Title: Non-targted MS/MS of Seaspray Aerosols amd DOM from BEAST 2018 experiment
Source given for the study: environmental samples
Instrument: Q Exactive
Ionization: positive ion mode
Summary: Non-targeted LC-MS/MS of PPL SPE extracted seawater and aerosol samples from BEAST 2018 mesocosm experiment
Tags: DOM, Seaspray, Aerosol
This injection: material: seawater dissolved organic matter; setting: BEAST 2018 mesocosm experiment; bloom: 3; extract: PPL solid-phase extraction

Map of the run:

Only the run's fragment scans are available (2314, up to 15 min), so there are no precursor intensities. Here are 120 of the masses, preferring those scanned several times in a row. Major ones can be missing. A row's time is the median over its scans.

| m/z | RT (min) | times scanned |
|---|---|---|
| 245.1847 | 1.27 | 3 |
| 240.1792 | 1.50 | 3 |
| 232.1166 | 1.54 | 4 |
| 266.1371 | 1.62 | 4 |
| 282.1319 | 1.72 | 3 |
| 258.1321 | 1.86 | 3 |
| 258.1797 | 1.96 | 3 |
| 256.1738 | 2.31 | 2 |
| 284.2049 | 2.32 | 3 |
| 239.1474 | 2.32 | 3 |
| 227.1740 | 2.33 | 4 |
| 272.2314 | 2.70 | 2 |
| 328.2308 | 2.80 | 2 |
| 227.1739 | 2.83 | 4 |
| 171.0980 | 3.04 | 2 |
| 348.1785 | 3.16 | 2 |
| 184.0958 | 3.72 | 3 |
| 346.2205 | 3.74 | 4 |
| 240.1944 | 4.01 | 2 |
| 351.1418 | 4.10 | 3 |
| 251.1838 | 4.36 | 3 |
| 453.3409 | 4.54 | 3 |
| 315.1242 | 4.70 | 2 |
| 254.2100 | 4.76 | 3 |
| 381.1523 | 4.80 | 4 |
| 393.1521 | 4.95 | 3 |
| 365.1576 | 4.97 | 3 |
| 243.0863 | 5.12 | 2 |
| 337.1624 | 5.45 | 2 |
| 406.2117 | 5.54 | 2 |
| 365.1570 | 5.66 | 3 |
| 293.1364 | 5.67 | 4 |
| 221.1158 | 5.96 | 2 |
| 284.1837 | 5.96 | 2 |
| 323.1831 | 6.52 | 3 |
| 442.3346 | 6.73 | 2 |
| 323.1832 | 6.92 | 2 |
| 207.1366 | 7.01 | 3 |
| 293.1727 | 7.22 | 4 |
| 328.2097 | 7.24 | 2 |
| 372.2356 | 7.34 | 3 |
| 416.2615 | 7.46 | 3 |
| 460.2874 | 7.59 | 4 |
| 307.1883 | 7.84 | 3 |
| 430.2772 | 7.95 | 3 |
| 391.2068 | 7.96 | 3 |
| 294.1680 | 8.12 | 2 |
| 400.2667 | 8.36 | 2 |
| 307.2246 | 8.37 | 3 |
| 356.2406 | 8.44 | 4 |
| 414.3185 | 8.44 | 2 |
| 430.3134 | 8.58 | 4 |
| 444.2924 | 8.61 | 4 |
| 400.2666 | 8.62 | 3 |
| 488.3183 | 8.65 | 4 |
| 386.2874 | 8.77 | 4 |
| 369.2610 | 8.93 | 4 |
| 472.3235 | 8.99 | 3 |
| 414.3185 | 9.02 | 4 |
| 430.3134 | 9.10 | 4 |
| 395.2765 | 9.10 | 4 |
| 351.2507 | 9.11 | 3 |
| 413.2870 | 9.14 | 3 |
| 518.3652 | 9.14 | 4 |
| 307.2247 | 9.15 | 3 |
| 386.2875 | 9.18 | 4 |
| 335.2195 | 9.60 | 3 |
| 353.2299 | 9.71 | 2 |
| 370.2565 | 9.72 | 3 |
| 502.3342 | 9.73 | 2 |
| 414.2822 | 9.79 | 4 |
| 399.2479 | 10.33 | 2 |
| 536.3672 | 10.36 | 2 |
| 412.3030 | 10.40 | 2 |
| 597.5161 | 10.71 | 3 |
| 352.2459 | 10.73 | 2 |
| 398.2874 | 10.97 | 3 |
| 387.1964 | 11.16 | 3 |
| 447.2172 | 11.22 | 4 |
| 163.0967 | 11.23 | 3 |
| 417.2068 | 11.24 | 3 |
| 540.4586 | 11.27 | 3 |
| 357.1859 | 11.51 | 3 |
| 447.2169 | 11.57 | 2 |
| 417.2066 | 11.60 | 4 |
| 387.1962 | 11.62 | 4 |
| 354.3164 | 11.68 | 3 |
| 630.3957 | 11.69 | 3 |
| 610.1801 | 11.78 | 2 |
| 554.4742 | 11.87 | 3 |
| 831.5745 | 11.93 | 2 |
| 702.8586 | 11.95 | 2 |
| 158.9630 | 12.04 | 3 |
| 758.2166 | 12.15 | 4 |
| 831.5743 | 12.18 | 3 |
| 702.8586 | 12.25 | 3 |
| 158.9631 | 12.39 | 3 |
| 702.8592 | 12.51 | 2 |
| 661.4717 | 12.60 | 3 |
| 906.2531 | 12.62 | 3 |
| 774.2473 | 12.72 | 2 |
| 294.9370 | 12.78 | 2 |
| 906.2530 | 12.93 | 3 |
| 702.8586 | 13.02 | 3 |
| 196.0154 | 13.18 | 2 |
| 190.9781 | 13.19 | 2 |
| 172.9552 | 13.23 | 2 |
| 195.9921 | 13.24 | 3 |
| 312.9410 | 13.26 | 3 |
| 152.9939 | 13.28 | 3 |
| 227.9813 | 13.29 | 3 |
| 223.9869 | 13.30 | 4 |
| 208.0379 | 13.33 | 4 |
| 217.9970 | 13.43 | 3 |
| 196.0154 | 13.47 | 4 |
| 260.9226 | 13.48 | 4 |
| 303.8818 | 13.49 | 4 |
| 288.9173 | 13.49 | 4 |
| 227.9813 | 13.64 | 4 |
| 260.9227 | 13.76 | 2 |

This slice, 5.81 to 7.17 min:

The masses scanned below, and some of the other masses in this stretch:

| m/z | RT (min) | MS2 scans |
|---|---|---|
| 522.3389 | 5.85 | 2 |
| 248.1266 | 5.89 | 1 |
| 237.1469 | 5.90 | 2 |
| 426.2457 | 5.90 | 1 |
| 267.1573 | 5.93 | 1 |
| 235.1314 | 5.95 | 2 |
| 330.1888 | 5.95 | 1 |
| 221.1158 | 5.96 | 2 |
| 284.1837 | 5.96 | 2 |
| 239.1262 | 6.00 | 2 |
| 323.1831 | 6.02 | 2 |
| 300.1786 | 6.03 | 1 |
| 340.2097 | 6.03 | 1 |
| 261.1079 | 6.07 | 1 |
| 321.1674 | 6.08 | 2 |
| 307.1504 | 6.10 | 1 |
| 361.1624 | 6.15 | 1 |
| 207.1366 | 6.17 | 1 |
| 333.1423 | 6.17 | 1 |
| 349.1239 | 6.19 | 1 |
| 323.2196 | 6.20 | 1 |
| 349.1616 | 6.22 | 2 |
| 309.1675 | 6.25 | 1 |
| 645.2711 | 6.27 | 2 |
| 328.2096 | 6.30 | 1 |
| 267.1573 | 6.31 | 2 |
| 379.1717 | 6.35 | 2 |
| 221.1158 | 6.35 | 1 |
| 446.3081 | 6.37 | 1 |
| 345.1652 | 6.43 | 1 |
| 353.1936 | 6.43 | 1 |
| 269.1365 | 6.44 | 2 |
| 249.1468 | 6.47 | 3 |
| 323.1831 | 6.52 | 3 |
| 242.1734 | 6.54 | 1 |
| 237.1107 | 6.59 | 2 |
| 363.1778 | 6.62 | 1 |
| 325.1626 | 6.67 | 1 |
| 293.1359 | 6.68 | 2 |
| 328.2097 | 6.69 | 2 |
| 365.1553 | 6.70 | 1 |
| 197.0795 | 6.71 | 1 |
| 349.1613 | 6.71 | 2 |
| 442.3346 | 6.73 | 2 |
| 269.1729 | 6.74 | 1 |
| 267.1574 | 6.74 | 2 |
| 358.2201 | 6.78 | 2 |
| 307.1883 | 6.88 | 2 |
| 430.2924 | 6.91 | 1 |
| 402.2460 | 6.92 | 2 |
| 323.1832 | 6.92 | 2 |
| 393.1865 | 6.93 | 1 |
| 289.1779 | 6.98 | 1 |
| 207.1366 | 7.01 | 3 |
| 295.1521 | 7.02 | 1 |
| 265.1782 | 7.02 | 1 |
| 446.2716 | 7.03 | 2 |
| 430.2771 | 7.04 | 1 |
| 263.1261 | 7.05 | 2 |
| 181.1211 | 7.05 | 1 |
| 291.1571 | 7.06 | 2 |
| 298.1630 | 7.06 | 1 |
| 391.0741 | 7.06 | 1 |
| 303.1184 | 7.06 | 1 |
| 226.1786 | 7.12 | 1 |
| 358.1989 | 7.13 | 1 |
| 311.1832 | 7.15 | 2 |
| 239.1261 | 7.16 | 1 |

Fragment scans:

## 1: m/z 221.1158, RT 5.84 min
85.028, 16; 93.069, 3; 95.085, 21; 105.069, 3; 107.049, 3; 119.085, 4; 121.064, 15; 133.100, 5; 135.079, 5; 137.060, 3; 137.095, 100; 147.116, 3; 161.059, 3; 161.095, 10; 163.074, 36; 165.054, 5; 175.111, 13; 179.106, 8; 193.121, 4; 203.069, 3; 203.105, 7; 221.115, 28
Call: Ion formula C13H17O3+; adduct and structure open.
Peaks: 221.115 = C13H17O3+ (precursor); 203.105 = C13H15O2+ loss of H2O; 179.106 = C11H15O2+ loss of C2H2O; 175.111 = C12H15O+ loss of CH2O2; 165.054 = C9H9O3+ loss of C4H8; 163.074 = C10H11O2+ loss of C3H6O; 161.095 = C11H13O+ loss of C2H4O2; 137.095 = C9H13O+ loss of C4H4O2; 135.079 = C9H11O+ loss of C4H6O2; 133.100 = C10H13+ loss of C3H4O3; 121.064 = C8H9O+; 95.085 = C7H11+; 85.028 = C4H5O2+

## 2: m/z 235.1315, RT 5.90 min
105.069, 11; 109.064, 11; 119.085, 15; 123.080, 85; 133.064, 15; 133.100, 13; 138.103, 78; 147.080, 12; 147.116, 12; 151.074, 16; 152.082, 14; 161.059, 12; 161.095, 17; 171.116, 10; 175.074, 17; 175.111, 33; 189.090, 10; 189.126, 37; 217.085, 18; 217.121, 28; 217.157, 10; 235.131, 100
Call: Likely formula C14H18O3 ([M+H]+, ion C14H19O3+).
Peaks: 235.131 = C14H19O3+ (precursor); 217.121 = C14H17O2+ loss of H2O; 189.126 = C13H17O+ loss of CH2O2; 189.090 = C12H13O2+ loss of C2H6O; 175.111 = C12H15O+ loss of C2H4O2; 175.074 = C11H11O2+ loss of C3H8O; 171.116 = C13H15+ loss of CH2O2 + H2O; 161.095 = C11H13O+ loss of C3H6O2; 161.059 = C10H9O2+ loss of C4H10O; 152.082 = C9H12O2+•; 151.074 = C9H11O2+ loss of C5H8O; 147.116 = C11H15+ loss of C3H4O3; 147.080 = C10H11O+ loss of C4H8O2; 133.100 = C10H13+; 133.064 = C9H9O+; 123.080 = C8H11O+; 119.085 = C9H11+; 109.064 = C7H9O+; 105.069 = C8H9+

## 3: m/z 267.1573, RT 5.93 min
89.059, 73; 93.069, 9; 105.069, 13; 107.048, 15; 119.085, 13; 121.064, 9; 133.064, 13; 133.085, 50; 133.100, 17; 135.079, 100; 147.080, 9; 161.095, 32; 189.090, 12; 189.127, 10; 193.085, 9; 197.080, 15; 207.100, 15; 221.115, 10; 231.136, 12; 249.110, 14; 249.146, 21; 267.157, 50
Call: Ion formula C15H23O4+; adduct and structure open.
Peaks: 267.157 = C15H23O4+ (precursor); 249.146 = C15H21O3+ loss of H2O; 231.136 = C15H19O2+ loss of 2 H2O; 221.115 = C13H17O3+ loss of C2H6O; 207.100 = C12H15O3+ loss of C3H8O; 197.080 = C10H13O4+ loss of C5H10; 193.085 = C11H13O3+ loss of C4H10O; 189.127 = C13H17O+ loss of C2H6O3; 189.090 = C12H13O2+; 161.095 = C11H13O+; 147.080 = C10H11O+; 135.079 = C9H11O+; 133.100 = C10H13+; 133.064 = C9H9O+; 121.064 = C8H9O+; 119.085 = C9H11+; 107.048 = C7H7O+; 105.069 = C8H9+; 93.069 = C7H9+

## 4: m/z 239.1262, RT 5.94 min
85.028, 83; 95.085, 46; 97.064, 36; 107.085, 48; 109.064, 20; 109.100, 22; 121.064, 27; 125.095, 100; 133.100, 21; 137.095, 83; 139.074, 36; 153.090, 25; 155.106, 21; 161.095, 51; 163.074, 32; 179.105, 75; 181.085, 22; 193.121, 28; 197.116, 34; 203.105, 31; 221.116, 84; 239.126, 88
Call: Ion formula C13H19O4+; adduct and structure open.
Peaks: 239.126 = C13H19O4+ (precursor); 221.116 = C13H17O3+ loss of H2O; 203.105 = C13H15O2+ loss of 2 H2O; 197.116 = C11H17O3+ loss of C2H2O; 193.121 = C12H17O2+ loss of CH2O2; 181.085 = C10H13O3+ loss of C3H6O; 179.105 = C11H15O2+ loss of C2H4O2; 163.074 = C10H11O2+ loss of C3H8O2; 161.095 = C11H13O+ loss of C2H6O3; 155.106 = C9H15O2+ loss of C4H4O2; 153.090 = C9H13O2+ loss of C4H6O2; 139.074 = C8H11O2+; 137.095 = C9H13O+; 133.100 = C10H13+; 125.095 = C8H13O+; 121.064 = C8H9O+; 109.100 = C8H13+; 109.064 = C7H9O+; 107.085 = C8H11+; 97.064 = C6H9O+; 95.085 = C7H11+; 85.028 = C4H5O2+

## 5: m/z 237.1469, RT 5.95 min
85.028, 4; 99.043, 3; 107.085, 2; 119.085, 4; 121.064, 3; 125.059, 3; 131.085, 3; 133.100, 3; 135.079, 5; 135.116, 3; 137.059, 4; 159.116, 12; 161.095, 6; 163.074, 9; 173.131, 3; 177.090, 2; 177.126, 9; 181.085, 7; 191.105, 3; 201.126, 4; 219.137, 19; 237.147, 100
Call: Likely formula C14H20O3 ([M+H]+, ion C14H21O3+).
Peaks: 237.147 = C14H21O3+ (precursor); 219.137 = C14H19O2+ loss of H2O; 201.126 = C14H17O+ loss of 2 H2O; 191.105 = C12H15O2+ loss of C2H6O; 181.085 = C10H13O3+ loss of C4H8; 177.126 = C12H17O+ loss of C2H4O2; 177.090 = C11H13O2+ loss of C3H8O; 173.131 = C13H17+ loss of CH2O2 + H2O; 163.074 = C10H11O2+ loss of C4H10O; 161.095 = C11H13O+ loss of C3H8O2; 159.116 = C12H15+ loss of C2H6O3; 137.059 = C8H9O2+; 135.116 = C10H15+; 135.079 = C9H11O+; 133.100 = C10H13+; 131.085 = C10H11+; 125.059 = C7H9O2+; 121.064 = C8H9O+; 119.085 = C9H11+; 107.085 = C8H11+; 99.043 = C5H7O2+; 85.028 = C4H5O2+

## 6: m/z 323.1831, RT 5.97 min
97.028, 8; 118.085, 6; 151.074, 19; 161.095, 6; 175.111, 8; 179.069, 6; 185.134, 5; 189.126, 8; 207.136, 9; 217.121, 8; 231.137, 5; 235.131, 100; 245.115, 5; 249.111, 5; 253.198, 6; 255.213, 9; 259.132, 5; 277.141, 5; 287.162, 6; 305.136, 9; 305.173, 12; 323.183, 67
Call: Ion formula C18H27O5+; adduct and structure open.
Peaks: 323.183 = C18H27O5+ (precursor); 305.173 = C18H25O4+ loss of H2O; 287.162 = C18H23O3+ loss of 2 H2O; 277.141 = C16H21O4+ loss of C2H6O; 259.132 = C16H19O3+; 249.111 = C14H17O4+ loss of C4H10O; 245.115 = C15H17O3+; 235.131 = C14H19O3+ loss of C4H8O2; 231.137 = C15H19O2+ loss of C3H8O3; 217.121 = C14H17O2+; 207.136 = C13H19O2+; 189.126 = C13H17O+; 179.069 = C10H11O3+; 175.111 = C12H15O+; 161.095 = C11H13O+; 151.074 = C9H11O2+; 97.028 = C5H5O2+

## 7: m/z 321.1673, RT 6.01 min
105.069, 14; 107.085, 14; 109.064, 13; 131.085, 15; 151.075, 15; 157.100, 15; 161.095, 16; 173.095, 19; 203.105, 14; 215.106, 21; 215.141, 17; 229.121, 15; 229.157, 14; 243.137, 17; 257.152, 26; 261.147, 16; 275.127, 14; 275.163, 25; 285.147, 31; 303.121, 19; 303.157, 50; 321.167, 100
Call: Likely formula C18H24O5 ([M+H]+, ion C18H25O5+).
Peaks: 321.167 = C18H25O5+ (precursor); 303.157 = C18H23O4+ loss of H2O; 285.147 = C18H21O3+ loss of 2 H2O; 275.163 = C17H23O3+ loss of CH2O2; 275.127 = C16H19O4+ loss of C2H6O; 261.147 = C16H21O3+ loss of C2H4O2; 257.152 = C17H21O2+ loss of CH2O2 + H2O; 243.137 = C16H19O2+ loss of C2H6O3; 229.157 = C16H21O+ loss of C2H4O4; 229.121 = C15H17O2+ loss of C3H8O3; 215.141 = C15H19O+; 215.106 = C14H15O2+; 203.105 = C13H15O2+; 173.095 = C12H13O+; 161.095 = C11H13O+; 157.100 = C12H13+; 151.075 = C9H11O2+; 131.085 = C10H11+; 109.064 = C7H9O+; 107.085 = C8H11+; 105.069 = C8H9+

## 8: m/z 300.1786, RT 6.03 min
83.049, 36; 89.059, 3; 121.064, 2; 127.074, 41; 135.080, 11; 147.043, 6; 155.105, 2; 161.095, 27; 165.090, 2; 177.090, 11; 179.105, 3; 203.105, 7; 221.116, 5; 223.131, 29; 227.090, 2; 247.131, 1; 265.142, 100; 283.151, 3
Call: Ion formula C15H26NO5+; adduct and structure open.
Peaks: 265.142 = C15H21O4+ loss of H2O + NH3; 223.131 = C13H19O3+ loss of C2H7NO2; 221.116 = C13H17O3+; 203.105 = C13H15O2+; 161.095 = C11H13O+; 147.043 = C9H7O2+; 135.080 = C9H11O+; 127.074 = C7H11O2+; 83.049 = C5H7O+

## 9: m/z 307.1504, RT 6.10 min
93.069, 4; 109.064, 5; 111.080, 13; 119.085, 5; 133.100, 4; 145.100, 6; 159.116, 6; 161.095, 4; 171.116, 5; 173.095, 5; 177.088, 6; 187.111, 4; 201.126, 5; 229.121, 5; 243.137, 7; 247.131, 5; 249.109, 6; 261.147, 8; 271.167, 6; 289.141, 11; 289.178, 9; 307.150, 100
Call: Mass differences fit H2O to 289.141. Fragments with one fitting formula: 171.116 C13H15+, 145.100 C11H13+, 133.100 C10H13+, 119.085 C9H11+, 111.080 C7H11O+, 109.064 C7H9O+, 93.069 C7H9+.

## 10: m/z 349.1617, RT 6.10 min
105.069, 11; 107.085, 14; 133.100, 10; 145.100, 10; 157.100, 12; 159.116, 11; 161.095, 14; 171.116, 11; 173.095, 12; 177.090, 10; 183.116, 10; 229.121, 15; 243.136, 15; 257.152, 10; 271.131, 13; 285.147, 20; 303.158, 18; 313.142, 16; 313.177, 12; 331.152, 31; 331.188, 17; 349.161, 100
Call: Likely formula C19H24O6 ([M+H]+, ion C19H25O6+).
Peaks: 349.161 = C19H25O6+ (precursor); 331.152 = C19H23O5+ loss of H2O; 313.142 = C19H21O4+ loss of 2 H2O; 303.158 = C18H23O4+ loss of CH2O2; 285.147 = C18H21O3+ loss of CH2O2 + H2O; 271.131 = C17H19O3+ loss of C2H6O3; 257.152 = C17H21O2+ loss of C2H4O4; 243.136 = C16H19O2+; 229.121 = C15H17O2+; 183.116 = C14H15+; 177.090 = C11H13O2+; 173.095 = C12H13O+; 171.116 = C13H15+; 161.095 = C11H13O+; 159.116 = C12H15+; 157.100 = C12H13+; 145.100 = C11H13+; 133.100 = C10H13+; 107.085 = C8H11+; 105.069 = C8H9+

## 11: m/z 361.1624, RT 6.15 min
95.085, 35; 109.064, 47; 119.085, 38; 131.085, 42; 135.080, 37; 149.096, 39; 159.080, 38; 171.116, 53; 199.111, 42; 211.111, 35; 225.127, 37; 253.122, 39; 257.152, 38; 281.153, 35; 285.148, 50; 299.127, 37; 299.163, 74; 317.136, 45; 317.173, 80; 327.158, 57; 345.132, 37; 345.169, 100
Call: Ion formula C20H25O6+; adduct and structure open.
Peaks: 345.132 = C19H21O6+ loss of CH4; 317.173 = C19H25O4+ loss of CO2; 317.136 = C18H21O5+ loss of C2H4O; 299.127 = C18H19O4+ loss of C2H6O2; 285.148 = C18H21O3+ loss of C2H4O3; 281.153 = C19H21O2+ loss of CH4O4; 257.152 = C17H21O2+; 253.122 = C17H17O2+; 211.111 = C15H15O+; 199.111 = C14H15O+; 171.116 = C13H15+; 159.080 = C11H11O+; 149.096 = C10H13O+; 135.080 = C9H11O+; 131.085 = C10H11+; 119.085 = C9H11+; 109.064 = C7H9O+; 95.085 = C7H11+

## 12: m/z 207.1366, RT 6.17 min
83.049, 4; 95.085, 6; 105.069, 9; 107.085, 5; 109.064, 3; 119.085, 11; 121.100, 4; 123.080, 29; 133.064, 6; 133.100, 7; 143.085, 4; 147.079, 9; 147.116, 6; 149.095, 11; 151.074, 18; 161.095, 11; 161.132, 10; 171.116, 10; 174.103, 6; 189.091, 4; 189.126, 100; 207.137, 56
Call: Ion formula C13H19O2+; adduct and structure open.
Peaks: 207.137 = C13H19O2+ (precursor); 189.126 = C13H17O+ loss of H2O; 171.116 = C13H15+ loss of 2 H2O; 161.132 = C12H17+ loss of CH2O2; 161.095 = C11H13O+ loss of C2H6O; 151.074 = C9H11O2+ loss of C4H8; 149.095 = C10H13O+ loss of C3H6O; 147.116 = C11H15+ loss of C2H4O2; 147.079 = C10H11O+ loss of C3H8O; 133.100 = C10H13+ loss of C3H6O2; 133.064 = C9H9O+ loss of C4H10O; 123.080 = C8H11O+ loss of C5H8O; 121.100 = C9H13+ loss of C4H6O2; 119.085 = C9H11+ loss of C4H8O2; 107.085 = C8H11+; 105.069 = C8H9+; 95.085 = C7H11+; 83.049 = C5H7O+

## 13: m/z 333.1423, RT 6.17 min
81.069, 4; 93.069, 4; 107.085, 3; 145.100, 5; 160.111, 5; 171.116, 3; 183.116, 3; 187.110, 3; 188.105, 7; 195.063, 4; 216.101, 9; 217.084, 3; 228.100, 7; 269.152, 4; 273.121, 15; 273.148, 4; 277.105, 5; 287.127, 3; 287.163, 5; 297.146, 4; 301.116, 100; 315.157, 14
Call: Likely formula C17H20N2O5 ([M+H]+, ion C17H21N2O5+).
Peaks: 301.116 = C16H17N2O4+ loss of CH4O; 277.105 = C15H17O5+ loss of C2H4N2; 273.121 = C15H17N2O3+ loss of C2H4O2; 228.100 = C14H14NO2+; 216.101 = C13H14NO2+; 188.105 = C12H14NO+; 160.111 = C11H14N+; 145.100 = C11H13+

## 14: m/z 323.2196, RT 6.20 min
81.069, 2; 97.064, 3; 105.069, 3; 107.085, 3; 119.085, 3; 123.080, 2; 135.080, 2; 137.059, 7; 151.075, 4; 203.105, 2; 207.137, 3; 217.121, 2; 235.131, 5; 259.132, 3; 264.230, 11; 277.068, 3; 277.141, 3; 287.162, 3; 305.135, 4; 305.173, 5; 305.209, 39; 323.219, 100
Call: Tentative composition C19H31O4+.
Peaks: 323.219 = C19H31O4+ (precursor); 305.209 = C19H29O3+ loss of H2O; 235.131 = C14H19O3+ loss of C5H12O; 207.137 = C13H19O2+; 151.075 = C9H11O2+; 137.059 = C8H9O2+; 135.080 = C9H11O+; 123.080 = C8H11O+; 119.085 = C9H11+; 107.085 = C8H11+; 105.069 = C8H9+; 97.064 = C6H9O+; 81.069 = C6H9+

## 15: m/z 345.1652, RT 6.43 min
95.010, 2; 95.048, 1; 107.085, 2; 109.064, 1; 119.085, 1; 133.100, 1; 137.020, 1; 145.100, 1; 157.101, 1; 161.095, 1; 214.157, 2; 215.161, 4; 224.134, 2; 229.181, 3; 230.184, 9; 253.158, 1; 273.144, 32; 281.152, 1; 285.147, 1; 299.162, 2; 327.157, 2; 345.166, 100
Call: Tentative composition C18H26NaO5+.
Peaks: 345.166 = C18H26NaO5+ (precursor); 273.144 = C15H22NaO3+ loss of C3H4O2; 107.085 = C8H11+; 95.010 = C3H4NaO2+

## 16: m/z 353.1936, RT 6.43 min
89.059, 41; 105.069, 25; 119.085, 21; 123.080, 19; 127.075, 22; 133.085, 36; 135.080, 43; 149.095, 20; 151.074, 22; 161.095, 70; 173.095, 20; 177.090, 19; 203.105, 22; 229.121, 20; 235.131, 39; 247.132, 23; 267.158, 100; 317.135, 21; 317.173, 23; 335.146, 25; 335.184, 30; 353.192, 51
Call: Likely formula C19H28O6 ([M+H]+, ion C19H29O6+).
Peaks: 353.192 = C19H29O6+ (precursor); 335.184 = C19H27O5+ loss of H2O; 317.173 = C19H25O4+ loss of 2 H2O; 267.158 = C15H23O4+ loss of C4H6O2; 247.132 = C15H19O3+; 235.131 = C14H19O3+; 203.105 = C13H15O2+; 177.090 = C11H13O2+; 173.095 = C12H13O+; 161.095 = C11H13O+; 151.074 = C9H11O2+; 149.095 = C10H13O+; 135.080 = C9H11O+; 133.085 = C6H13O3+; 127.075 = C7H11O2+; 123.080 = C8H11O+; 119.085 = C9H11+; 105.069 = C8H9+; 89.059 = C4H9O2+

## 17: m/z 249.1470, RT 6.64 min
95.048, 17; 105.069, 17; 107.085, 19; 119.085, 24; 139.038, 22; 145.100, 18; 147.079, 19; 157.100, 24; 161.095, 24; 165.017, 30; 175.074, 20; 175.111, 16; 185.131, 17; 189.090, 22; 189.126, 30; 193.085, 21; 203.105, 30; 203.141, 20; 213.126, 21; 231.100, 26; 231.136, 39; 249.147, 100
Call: Likely formula C15H20O3 ([M+H]+, ion C15H21O3+).
Peaks: 249.147 = C15H21O3+ (precursor); 231.136 = C15H19O2+ loss of H2O; 213.126 = C15H17O+ loss of 2 H2O; 203.141 = C14H19O+ loss of CH2O2; 203.105 = C13H15O2+ loss of C2H6O; 193.085 = C11H13O3+ loss of C4H8; 189.126 = C13H17O+ loss of C2H4O2; 189.090 = C12H13O2+ loss of C3H8O; 185.131 = C14H17+ loss of CH2O2 + H2O; 175.111 = C12H15O+ loss of C3H6O2; 175.074 = C11H11O2+ loss of C4H10O; 161.095 = C11H13O+ loss of C4H8O2; 157.100 = C12H13+ loss of C3H8O3; 147.079 = C10H11O+; 145.100 = C11H13+; 139.038 = C7H7O3+; 119.085 = C9H11+; 107.085 = C8H11+; 105.069 = C8H9+; 95.048 = C6H7O+
Ranked candidates for C15H20O3 [M+H]+: 0.16 parthenolide, C=C1C(=O)OC2C1CCC(C)=CCCC1(C)OC21; 0.06 Terrecyclic Acid, C=C1C(=O)CC2C3CCC(C(=O)O)C12CC3(C)C; 0.04 Damsin, C=C1C(=O)OC2C1CCC(C)C1CCC(=O)C12C; 0.04 Eupatolide, C=C1C(=O)OC2C=C(C)CCC=C(C)CC(O)C12; 0.70 something else

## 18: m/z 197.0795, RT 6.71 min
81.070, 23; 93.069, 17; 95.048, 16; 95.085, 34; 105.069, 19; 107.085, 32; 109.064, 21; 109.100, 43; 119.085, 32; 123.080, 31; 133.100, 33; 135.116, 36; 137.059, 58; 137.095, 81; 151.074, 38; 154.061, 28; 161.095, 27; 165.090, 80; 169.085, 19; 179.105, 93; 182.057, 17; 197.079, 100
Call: Ion formula C10H13O4+; adduct and structure open.
Peaks: 197.079 = C10H13O4+ (precursor); 182.057 = C9H10O4+•; 169.085 = C9H13O3+ loss of CO; 154.061 = C8H10O3+•; 151.074 = C9H11O2+ loss of CH2O2; 137.059 = C8H9O2+ loss of C2H4O2; 123.080 = C8H11O+ loss of C2H2O3; 119.085 = C9H11+ loss of CH2O4; 109.100 = C8H13+ loss of C2O4; 109.064 = C7H9O+ loss of C3H4O3; 107.085 = C8H11+ loss of C2H2O4; 105.069 = C8H9+ loss of C2H4O4; 95.085 = C7H11+; 95.048 = C6H7O+; 93.069 = C7H9+; 81.070 = C6H9+

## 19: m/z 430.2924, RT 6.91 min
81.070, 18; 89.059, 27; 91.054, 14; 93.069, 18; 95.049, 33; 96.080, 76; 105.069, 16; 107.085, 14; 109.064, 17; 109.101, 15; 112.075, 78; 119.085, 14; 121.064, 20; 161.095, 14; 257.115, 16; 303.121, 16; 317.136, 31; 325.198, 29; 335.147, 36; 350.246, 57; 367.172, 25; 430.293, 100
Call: Tentative composition C26H40NO4+.
Peaks: 430.293 = C26H40NO4+ (precursor); 350.246 = C24H32NO+; 257.115 = C16H17O3+; 161.095 = C11H13O+; 121.064 = C8H9O+; 119.085 = C9H11+; 112.075 = C6H10NO+; 109.101 = C8H13+; 109.064 = C7H9O+; 107.085 = C8H11+; 105.069 = C8H9+; 96.080 = C6H10N+; 95.049 = C6H7O+; 93.069 = C7H9+; 91.054 = C7H7+; 81.070 = C6H9+

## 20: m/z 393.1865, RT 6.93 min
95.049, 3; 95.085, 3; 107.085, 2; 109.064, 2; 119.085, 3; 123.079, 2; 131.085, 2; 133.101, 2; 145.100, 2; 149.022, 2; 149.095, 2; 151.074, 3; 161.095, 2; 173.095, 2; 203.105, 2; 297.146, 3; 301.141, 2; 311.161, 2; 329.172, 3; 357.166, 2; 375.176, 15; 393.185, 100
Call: Ranked ion formulas (unconfirmed): C19H30NaO7+ 0.49. Mass differences fit H2O to 375.176, 2 H2O to 357.166. Fragments with one fitting formula: 151.074 C9H11O2+, 149.095 C10H13O+, 145.100 C11H13+, 133.101 C10H13+, 131.085 C10H11+, 123.079 C8H11O+, 119.085 C9H11+, 109.064 C7H9O+, 107.085 C8H11+, 95.085 C7H11+, 95.049 C6H7O+.

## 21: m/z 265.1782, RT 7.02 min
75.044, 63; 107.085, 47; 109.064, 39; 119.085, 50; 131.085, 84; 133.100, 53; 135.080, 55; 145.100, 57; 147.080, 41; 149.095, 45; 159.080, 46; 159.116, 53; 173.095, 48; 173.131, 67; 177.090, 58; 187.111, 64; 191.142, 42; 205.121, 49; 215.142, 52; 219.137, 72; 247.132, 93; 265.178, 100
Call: Ion formula C16H25O3+; adduct and structure open.
Peaks: 265.178 = C16H25O3+ (precursor); 219.137 = C14H19O2+ loss of C2H6O; 215.142 = C15H19O+; 205.121 = C13H17O2+ loss of C3H8O; 191.142 = C13H19O+ loss of C3H6O2; 187.111 = C13H15O+; 177.090 = C11H13O2+ loss of C5H12O; 173.131 = C13H17+ loss of C3H8O3; 159.116 = C12H15+; 149.095 = C10H13O+; 147.080 = C10H11O+; 145.100 = C11H13+; 135.080 = C9H11O+; 133.100 = C10H13+; 131.085 = C10H11+; 119.085 = C9H11+; 109.064 = C7H9O+; 107.085 = C8H11+; 75.044 = C3H7O2+

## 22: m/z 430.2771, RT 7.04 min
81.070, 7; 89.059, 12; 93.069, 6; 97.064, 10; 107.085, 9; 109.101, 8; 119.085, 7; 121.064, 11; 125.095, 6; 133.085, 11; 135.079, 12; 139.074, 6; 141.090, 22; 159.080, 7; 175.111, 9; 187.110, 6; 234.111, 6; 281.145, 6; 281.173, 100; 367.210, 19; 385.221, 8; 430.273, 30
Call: Tentative composition C22H40NO7+.
Peaks: 430.273 = C22H40NO7+ (precursor); 367.210 = C20H31O6+; 281.173 = C16H25O4+; 234.111 = C13H16NO3+; 187.110 = C13H15O+; 175.111 = C12H15O+; 159.080 = C11H11O+; 141.090 = C8H13O2+; 139.074 = C8H11O2+; 135.079 = C9H11O+; 133.085 = C6H13O3+; 125.095 = C8H13O+; 121.064 = C8H9O+; 119.085 = C9H11+; 109.101 = C8H13+; 107.085 = C8H11+; 97.064 = C6H9O+; 93.069 = C7H9+; 89.059 = C4H9O2+; 81.070 = C6H9+

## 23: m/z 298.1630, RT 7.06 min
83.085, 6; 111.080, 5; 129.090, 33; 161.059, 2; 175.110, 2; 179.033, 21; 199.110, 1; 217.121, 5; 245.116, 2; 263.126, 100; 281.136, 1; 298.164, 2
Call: Ion formula C15H24NO5+; adduct and structure open.
Peaks: 298.164 = C15H24NO5+ (precursor); 263.126 = C15H19O4+ loss of H2O + NH3; 217.121 = C14H17O2+; 129.090 = C7H13O2+; 111.080 = C7H11O+; 83.085 = C6H11+

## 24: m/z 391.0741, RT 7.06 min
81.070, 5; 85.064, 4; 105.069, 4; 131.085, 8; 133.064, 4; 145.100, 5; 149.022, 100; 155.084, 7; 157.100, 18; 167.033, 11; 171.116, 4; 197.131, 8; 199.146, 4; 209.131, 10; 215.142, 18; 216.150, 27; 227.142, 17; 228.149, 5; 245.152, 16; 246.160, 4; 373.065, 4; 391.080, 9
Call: Ranked ion formulas (unconfirmed): C20H20ClO4S+ 0.44. Fragments with one fitting formula: 157.100 C12H13+, 155.084 C12H11+, 131.085 C10H11+.

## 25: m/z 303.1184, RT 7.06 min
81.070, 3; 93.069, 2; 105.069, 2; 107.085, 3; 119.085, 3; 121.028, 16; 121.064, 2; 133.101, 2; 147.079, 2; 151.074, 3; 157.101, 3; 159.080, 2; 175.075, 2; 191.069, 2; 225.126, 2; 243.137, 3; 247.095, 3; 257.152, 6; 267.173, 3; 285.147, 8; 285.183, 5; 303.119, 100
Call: Likely formula C15H20O5 ([M+Na]+, ion C15H20NaO5+).
Peaks: 303.119 = C15H20NaO5+ (precursor); 247.095 = C14H15O4+; 191.069 = C11H11O3+; 175.075 = C11H11O2+; 159.080 = C11H11O+; 157.101 = C12H13+; 151.074 = C9H11O2+; 147.079 = C10H11O+; 133.101 = C10H13+; 121.064 = C8H9O+; 121.028 = C7H5O2+; 119.085 = C9H11+; 107.085 = C8H11+; 105.069 = C8H9+; 93.069 = C7H9+; 81.070 = C6H9+

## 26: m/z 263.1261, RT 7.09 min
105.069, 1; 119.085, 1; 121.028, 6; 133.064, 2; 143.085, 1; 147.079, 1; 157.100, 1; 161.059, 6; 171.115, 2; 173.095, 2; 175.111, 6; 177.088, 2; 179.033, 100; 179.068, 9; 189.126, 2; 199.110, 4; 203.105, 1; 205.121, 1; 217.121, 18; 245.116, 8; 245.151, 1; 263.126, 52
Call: Ion formula C15H19O4+; adduct and structure open.
Peaks: 263.126 = C15H19O4+ (precursor); 245.116 = C15H17O3+ loss of H2O; 217.121 = C14H17O2+ loss of CH2O2; 179.033 = C9H7O4+ loss of C6H12; 175.111 = C12H15O+ loss of C3H4O3; 161.059 = C10H9O2+; 121.028 = C7H5O2+

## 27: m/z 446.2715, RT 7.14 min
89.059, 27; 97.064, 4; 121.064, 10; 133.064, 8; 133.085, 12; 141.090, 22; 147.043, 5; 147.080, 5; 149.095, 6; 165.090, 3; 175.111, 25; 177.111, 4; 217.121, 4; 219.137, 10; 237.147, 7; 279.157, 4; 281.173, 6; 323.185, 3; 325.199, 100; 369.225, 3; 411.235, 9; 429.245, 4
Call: Likely formula C22H36O8 ([M+NH4]+, ion C22H40NO8+).
Peaks: 411.235 = C22H35O7+ loss of H2O + NH3; 325.199 = C18H29O5+; 281.173 = C16H25O4+; 237.147 = C14H21O3+; 219.137 = C14H19O2+; 177.111 = C8H17O4+; 175.111 = C12H15O+; 149.095 = C10H13O+; 147.080 = C10H11O+; 147.043 = C9H7O2+; 141.090 = C8H13O2+; 133.085 = C6H13O3+; 133.064 = C9H9O+; 121.064 = C8H9O+; 97.064 = C6H9O+; 89.059 = C4H9O2+

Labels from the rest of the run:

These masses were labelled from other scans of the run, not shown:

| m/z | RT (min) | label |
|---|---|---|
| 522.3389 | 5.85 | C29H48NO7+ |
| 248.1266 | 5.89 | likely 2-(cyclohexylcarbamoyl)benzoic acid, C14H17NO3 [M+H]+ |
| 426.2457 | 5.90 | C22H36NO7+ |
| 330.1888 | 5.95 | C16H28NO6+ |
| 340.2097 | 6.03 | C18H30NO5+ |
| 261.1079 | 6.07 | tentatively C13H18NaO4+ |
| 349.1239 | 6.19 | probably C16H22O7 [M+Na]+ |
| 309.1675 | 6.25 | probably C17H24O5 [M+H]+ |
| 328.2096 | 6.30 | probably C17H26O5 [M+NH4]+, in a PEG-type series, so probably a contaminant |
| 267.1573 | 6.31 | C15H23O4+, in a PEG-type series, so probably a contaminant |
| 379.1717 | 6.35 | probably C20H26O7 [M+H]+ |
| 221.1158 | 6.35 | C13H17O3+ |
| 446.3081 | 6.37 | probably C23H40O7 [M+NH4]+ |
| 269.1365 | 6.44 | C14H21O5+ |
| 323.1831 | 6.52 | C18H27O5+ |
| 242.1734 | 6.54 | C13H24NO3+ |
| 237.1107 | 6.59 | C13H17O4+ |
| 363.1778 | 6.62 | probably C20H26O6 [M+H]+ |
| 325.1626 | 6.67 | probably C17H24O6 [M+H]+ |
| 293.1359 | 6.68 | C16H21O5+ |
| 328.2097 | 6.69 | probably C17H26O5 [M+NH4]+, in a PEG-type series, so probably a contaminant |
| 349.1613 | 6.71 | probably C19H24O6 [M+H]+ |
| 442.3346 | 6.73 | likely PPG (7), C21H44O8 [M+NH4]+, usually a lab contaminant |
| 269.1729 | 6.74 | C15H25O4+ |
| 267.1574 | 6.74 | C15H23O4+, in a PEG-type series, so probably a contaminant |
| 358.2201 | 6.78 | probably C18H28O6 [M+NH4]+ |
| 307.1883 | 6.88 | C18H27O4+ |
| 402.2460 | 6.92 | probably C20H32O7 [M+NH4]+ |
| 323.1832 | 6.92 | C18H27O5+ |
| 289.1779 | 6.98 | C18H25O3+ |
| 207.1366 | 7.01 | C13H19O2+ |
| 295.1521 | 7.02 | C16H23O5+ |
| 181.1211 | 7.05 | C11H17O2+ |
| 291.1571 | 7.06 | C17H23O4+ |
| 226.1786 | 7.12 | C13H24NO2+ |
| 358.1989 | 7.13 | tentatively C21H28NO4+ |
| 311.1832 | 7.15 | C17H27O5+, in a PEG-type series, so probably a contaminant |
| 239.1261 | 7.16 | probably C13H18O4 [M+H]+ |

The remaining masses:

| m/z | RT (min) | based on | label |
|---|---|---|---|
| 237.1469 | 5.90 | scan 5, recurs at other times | probably C14H20O3 [M+H]+ (perhaps background, or a peak's tail) |
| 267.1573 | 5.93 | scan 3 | C15H23O4+ |
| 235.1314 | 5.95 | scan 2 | probably C14H18O3 [M+H]+ |
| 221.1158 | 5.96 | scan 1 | C13H17O3+ |
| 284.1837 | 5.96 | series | probably an ethoxylated polymer, in a series 44.026 Da apart in neutral mass |
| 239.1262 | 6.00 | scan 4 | C13H19O4+ |
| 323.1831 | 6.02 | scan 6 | C18H27O5+ |
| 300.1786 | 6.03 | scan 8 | C15H26NO5+ |
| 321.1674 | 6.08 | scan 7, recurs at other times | probably C18H24O5 [M+H]+ (perhaps background, or a peak's tail) |
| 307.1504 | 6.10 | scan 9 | unknown |
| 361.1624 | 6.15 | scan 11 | C20H25O6+ |
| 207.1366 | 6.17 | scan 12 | C13H19O2+ |
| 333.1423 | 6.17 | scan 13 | probably C17H20N2O5 [M+H]+ |
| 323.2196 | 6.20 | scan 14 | tentatively C19H31O4+ |
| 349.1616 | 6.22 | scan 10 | probably C19H24O6 [M+H]+ |
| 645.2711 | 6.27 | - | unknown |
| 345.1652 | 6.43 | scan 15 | tentatively C18H26NaO5+ |
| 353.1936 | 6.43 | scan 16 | probably C19H28O6 [M+H]+ |
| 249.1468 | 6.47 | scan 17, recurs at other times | probably C15H20O3 [M+H]+ (perhaps background, or a peak's tail) |
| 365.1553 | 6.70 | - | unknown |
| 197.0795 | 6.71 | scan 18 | C10H13O4+ |
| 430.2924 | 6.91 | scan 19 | tentatively C26H40NO4+ |
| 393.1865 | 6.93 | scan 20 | unknown |
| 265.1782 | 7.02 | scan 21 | C16H25O3+ |
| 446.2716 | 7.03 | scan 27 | probably C22H36O8 [M+NH4]+ |
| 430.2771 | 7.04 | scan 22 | tentatively C22H40NO7+ |
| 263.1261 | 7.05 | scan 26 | C15H19O4+ |
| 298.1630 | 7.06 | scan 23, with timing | probably [M+NH4]+ of the molecule that gives 303.1184 (C15H20O5) |
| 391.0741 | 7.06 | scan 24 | unknown |
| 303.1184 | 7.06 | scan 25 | probably C15H20O5 [M+Na]+ |

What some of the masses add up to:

- At 7.06 min, 2 masses probably come from one molecule, C15H20O5: 303.1184 [M+Na]+ and 298.1630 [M+NH4]+.